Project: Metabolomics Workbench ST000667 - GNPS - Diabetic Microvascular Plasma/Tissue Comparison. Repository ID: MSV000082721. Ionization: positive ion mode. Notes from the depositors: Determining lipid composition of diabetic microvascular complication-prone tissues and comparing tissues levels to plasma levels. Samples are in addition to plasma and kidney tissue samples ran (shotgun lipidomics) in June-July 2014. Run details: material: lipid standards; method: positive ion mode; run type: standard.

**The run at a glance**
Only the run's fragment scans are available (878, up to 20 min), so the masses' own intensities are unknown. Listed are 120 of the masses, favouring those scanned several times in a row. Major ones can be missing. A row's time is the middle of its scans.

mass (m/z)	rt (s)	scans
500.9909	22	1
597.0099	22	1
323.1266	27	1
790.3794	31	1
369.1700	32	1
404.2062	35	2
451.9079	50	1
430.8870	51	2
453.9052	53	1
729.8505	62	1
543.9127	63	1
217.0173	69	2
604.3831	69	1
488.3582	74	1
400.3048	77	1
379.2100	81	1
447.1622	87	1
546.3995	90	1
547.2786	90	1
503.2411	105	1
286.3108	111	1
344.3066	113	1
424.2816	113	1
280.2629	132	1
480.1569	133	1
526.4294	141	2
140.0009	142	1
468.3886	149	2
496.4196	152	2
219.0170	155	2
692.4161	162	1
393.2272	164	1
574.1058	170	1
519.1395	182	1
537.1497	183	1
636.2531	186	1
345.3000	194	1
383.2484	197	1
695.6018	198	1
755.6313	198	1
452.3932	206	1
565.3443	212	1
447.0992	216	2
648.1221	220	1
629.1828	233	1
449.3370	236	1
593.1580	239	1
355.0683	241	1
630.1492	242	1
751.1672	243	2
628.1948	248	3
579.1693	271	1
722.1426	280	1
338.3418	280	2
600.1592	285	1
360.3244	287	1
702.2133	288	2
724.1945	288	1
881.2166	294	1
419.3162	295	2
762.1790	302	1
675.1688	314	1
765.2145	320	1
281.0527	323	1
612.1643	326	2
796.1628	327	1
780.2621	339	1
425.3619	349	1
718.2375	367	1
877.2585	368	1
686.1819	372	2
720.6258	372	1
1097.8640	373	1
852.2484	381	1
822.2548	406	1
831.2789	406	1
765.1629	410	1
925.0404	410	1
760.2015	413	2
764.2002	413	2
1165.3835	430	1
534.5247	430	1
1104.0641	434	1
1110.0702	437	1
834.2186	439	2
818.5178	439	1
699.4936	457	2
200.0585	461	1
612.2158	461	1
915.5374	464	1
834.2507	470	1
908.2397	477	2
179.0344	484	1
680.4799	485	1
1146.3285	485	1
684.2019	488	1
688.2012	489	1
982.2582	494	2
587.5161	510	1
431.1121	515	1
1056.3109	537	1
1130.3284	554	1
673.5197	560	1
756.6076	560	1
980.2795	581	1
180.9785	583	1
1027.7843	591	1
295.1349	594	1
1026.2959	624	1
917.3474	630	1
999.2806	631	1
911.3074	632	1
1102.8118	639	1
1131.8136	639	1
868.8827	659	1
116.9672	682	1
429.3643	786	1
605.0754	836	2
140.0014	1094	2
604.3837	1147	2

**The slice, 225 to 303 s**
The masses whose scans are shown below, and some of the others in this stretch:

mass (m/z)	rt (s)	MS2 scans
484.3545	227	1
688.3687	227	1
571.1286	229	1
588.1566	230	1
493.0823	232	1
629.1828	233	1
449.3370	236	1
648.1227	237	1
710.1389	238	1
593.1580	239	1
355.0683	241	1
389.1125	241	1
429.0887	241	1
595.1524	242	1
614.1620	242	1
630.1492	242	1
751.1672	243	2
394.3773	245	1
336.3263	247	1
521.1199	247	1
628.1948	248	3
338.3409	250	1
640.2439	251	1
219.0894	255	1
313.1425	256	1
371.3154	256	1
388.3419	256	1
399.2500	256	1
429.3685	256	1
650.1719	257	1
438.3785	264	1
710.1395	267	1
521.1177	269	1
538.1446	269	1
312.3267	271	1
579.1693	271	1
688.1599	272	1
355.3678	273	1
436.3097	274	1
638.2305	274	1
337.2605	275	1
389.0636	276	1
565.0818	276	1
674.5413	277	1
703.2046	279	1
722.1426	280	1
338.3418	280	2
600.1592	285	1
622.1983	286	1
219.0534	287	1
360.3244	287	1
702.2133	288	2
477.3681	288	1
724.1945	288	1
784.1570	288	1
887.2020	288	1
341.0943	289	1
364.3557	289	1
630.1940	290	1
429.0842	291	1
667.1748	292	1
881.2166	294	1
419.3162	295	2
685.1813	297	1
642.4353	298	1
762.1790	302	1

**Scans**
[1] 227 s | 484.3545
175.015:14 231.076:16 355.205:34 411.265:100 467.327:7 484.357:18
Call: Tentative formulas, best first: C29H46N3O3+, score 0.61; C27H51NO4P+, score 0.17; C26H50N3O3S+, score 0.12. Assuming C29H46N3O3+: assigned product ions: 467.327 C29H43N2O3+, 411.265 C25H35N2O3+, 355.205 C21H27N2O3+, 231.076 C12H11N2O3+. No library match.

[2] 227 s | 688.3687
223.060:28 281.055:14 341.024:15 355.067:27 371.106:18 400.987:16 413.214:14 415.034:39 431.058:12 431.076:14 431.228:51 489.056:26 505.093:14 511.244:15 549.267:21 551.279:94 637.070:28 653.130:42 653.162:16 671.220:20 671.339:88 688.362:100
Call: Mass differences fit NH3 to 671.339. Tentative formulas, best first: C37H54NO11+, score 0.27. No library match.

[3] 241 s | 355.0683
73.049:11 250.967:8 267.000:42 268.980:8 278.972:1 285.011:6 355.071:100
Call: Reads as siloxane background ion. Estimated probability 0.95.

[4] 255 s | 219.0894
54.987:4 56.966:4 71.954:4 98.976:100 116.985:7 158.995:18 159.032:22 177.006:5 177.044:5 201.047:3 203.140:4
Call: Reads as metal adduct ion. Estimated probability 0.71.

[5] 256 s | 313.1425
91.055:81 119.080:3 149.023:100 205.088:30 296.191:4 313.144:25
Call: [M+H]+ of C19H20O4; probably Benzyl butyl phthalate, CCCCOC(=O)c1ccccc1C(=O)OCc1ccccc1 or a near isomer. Estimated probability 0.81.
Annotated peaks:
- m/z 91.055 C7H7+
- m/z 149.023 C8H5O3+
- m/z 205.088 C12H13O3+
- m/z 313.144 precursor
Chance of each structure for C19H20O4 [M+H]+:
- Benzyl butyl phthalate, CCCCOC(=O)c1ccccc1C(=O)OCc1ccccc1 0.45
- something else 0.55

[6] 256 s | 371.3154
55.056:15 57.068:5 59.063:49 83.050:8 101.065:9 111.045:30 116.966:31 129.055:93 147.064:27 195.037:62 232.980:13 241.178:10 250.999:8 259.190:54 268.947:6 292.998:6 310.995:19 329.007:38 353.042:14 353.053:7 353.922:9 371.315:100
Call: Likely formula C22H42O4 ([M+H]+, ion C22H43O4+).

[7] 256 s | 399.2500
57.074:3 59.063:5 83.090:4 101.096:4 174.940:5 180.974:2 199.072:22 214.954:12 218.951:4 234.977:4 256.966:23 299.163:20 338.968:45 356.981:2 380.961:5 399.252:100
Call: Ion formula probably C18H40O7P+.

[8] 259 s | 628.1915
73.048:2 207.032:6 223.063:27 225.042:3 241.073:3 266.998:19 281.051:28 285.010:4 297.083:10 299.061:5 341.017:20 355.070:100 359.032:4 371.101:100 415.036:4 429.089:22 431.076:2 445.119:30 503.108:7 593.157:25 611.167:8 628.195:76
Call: Mass differences fit H2O + NH3 to 593.157. Formula: undetermined. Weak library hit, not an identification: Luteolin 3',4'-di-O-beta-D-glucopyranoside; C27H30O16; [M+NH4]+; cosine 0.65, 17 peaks.

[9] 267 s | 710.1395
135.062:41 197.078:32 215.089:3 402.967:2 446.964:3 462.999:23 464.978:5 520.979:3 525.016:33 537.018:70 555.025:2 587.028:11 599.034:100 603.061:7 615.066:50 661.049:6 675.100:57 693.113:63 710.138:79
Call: Mass differences fit NH3 to 693.113, H2O + NH3 to 675.100. Tentative formulas, best first: C21H32N3O24+, score 0.17. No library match.

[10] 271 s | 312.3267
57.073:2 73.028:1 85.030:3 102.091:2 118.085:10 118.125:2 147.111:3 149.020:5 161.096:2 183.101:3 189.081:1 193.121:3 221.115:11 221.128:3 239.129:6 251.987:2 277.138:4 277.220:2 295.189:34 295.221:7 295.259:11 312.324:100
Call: By mass alone: 85.030 C4H5O2+. Formula: undetermined. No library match.

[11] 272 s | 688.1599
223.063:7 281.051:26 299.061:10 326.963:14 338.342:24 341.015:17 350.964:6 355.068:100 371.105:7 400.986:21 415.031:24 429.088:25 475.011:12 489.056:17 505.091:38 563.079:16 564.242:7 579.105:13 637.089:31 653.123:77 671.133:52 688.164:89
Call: Mass differences fit NH3 to 671.133, H2O + NH3 to 653.123. Formula: undetermined. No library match.

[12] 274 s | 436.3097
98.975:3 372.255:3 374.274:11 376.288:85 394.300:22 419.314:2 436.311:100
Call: Mass differences fit C2H2O to 394.300, C2H4O2 to 376.288. Tentative formulas, best first: C22H46NO5S+, score 0.51. Assuming C22H46NO5S+: fragment formulas: 394.300 C20H44NO4S+, 376.288 C20H42NO3S+, 374.274 C20H40NO3S+. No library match.

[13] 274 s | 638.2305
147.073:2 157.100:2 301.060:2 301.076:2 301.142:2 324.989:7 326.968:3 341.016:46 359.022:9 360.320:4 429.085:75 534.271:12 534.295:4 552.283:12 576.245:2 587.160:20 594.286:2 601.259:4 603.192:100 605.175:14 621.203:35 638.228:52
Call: Reads as siloxane background ion. Estimated probability 0.95.

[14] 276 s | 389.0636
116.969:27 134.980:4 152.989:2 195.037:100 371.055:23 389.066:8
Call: Possibly a dimer of the ion at 195.037. Mass differences fit H2O to 371.055. Tentative formulas, best first: C18H17N2O4S2+, score 0.09. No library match.

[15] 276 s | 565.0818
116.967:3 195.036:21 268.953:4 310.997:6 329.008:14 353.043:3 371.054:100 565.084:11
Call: Tentative formulas, best first: C16H27N2O16P2+, score 0.14. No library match.

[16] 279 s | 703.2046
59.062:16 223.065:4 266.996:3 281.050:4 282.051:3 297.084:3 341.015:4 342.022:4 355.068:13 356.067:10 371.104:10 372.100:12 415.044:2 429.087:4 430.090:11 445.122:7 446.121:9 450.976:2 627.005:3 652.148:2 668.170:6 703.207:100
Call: Mass differences fit H2O + NH3 to 668.170. By mass alone: 59.062 C2H7N2+. Formula: undetermined. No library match.

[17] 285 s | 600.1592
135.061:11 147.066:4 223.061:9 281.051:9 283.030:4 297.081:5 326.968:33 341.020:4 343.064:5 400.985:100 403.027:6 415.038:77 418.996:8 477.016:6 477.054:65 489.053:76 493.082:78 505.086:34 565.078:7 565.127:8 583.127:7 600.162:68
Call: Tentative formulas, best first: C25H30NO16+, score 0.46. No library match.

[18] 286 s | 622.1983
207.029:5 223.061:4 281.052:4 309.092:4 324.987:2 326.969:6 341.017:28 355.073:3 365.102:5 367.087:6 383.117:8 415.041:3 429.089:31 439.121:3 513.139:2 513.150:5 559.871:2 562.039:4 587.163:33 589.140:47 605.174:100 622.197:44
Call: Mass differences fit NH3 to 605.174, H2O + NH3 to 587.163. Formula: undetermined. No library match.

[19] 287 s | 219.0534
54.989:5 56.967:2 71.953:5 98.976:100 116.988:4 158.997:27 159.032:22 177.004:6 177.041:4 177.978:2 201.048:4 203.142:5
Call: Reads as metal adduct ion. Estimated probability 0.60.

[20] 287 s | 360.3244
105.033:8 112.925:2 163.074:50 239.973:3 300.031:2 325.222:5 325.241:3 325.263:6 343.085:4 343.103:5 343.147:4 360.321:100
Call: Ion formula C22H43NNaO+; adduct and structure open. This ion alone may not settle the call.

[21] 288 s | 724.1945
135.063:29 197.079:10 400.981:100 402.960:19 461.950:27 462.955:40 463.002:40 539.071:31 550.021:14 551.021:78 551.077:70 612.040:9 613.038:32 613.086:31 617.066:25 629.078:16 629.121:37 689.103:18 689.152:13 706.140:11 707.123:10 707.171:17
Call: Mass differences fit NH3 to 707.171, H2O + NH3 to 689.152. Formula: undetermined. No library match.

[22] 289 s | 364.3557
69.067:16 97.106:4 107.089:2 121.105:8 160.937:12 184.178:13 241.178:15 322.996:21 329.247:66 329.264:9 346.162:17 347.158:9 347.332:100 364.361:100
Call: Ion formula probably C24H46NO+. A better scan would help confirm this.

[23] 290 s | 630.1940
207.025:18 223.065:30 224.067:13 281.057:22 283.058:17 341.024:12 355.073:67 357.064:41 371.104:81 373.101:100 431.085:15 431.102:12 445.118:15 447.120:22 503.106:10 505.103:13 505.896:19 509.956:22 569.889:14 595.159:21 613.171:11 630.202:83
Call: Mass differences fit NH3 to 613.171, H2O + NH3 to 595.159. Tentative formulas, best first: C34H32NO11+, score 0.10. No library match.

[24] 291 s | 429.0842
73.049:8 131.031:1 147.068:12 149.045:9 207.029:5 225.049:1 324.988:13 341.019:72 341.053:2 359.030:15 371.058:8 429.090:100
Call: Reads as siloxane background ion. Estimated probability 0.95.

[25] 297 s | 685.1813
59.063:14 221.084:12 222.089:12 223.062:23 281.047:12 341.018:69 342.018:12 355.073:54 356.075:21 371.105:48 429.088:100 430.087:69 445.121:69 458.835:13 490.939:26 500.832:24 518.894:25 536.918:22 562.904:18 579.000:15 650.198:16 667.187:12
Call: Tentative formulas, best first: C33H33O16+, score 0.51; C39H29N2O10+, score 0.18. The first would be C33H32O16 as [M+H]+. Assuming C33H33O16+: fragments: 429.088 C14H21O15+, 371.105 C27H15O2+, 223.062 C11H11O5+. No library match.

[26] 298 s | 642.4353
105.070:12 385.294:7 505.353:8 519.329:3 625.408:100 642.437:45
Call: Ion formula probably C38H60NO7+. Estimated probability 0.51.
Annotated peaks:
- m/z 105.070 C8H9+
- m/z 385.294 C22H41O5+
- m/z 505.353 C30H49O6+
- m/z 625.408 C38H57O7+
- m/z 642.437 precursor
Chance of each structure for C38H56O7 [M+NH4]+:
- CCCCCCCCCCCCCCCC(=O)OCC(O)C1OC(c2ccc(C)cc2)OC2COC(c3ccc(C)cc3)OC21 (in silico) 0.10
- something else 0.90

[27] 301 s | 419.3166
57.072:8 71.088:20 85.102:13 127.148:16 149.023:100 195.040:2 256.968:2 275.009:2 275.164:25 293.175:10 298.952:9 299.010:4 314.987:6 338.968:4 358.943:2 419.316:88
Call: [M+H]+ of C26H42O4; probably Diisononyl phthalate, CC(C)CCCCCCOC(=O)c1ccccc1C(=O)OCCCCCCC(C)C or a near isomer. Estimated probability 0.75.
Annotated peaks:
- m/z 71.088 C5H11+
- m/z 85.102 C6H13+
- m/z 127.148 C9H19+
- m/z 149.023 C8H5O3+
- m/z 275.164 C17H23O3+
- m/z 293.175 C17H25O4+
- m/z 419.316 precursor

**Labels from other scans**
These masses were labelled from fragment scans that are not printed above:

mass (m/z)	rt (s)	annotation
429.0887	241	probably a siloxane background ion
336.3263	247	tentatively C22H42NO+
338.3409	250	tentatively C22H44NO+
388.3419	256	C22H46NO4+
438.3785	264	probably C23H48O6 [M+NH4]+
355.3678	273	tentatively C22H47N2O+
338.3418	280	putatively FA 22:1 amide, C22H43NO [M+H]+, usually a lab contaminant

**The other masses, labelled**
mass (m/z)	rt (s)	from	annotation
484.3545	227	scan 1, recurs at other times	no label (perhaps background, or a peak's tail)
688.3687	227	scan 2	no label
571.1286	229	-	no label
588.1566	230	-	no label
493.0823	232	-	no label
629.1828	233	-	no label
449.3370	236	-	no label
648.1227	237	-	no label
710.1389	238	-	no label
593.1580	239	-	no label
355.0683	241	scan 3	probably a siloxane background ion
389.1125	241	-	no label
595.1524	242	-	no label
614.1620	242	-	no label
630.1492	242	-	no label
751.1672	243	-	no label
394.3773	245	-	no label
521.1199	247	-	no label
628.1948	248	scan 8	no label
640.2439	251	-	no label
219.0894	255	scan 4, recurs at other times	probably a metal adduct ion (perhaps background, or a peak's tail)
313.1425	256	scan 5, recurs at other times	likely Benzyl butyl phthalate or an isomer, C19H20O4 [M+H]+, usually a lab contaminant (perhaps background, or a peak's tail)
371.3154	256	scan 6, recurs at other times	probably C22H42O4 [M+H]+ (perhaps background, or a peak's tail)
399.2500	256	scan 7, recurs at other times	tentatively C18H40O7P+ (perhaps background, or a peak's tail)
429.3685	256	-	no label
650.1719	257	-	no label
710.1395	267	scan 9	no label
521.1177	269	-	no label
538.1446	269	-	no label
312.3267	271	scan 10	no label
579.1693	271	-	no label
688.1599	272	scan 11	no label
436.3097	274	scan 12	no label
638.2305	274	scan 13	probably a siloxane background ion
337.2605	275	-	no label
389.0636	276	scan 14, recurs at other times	no label (perhaps background, or a peak's tail)
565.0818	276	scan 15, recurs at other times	no label (perhaps background, or a peak's tail)
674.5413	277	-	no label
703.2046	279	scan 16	no label
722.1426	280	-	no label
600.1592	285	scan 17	no label
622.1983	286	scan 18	no label
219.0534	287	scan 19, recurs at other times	probably a metal adduct ion (perhaps background, or a peak's tail)
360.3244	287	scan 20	probably C22H43NNaO+
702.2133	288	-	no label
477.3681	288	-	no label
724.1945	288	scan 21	no label
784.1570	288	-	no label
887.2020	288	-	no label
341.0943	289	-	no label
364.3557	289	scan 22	tentatively C24H46NO+
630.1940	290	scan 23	no label
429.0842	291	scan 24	probably a siloxane background ion
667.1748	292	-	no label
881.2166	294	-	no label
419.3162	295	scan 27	likely Diisononyl phthalate or an isomer, C26H42O4 [M+H]+, usually a lab contaminant
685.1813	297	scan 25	no label
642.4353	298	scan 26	tentatively C38H60NO7+
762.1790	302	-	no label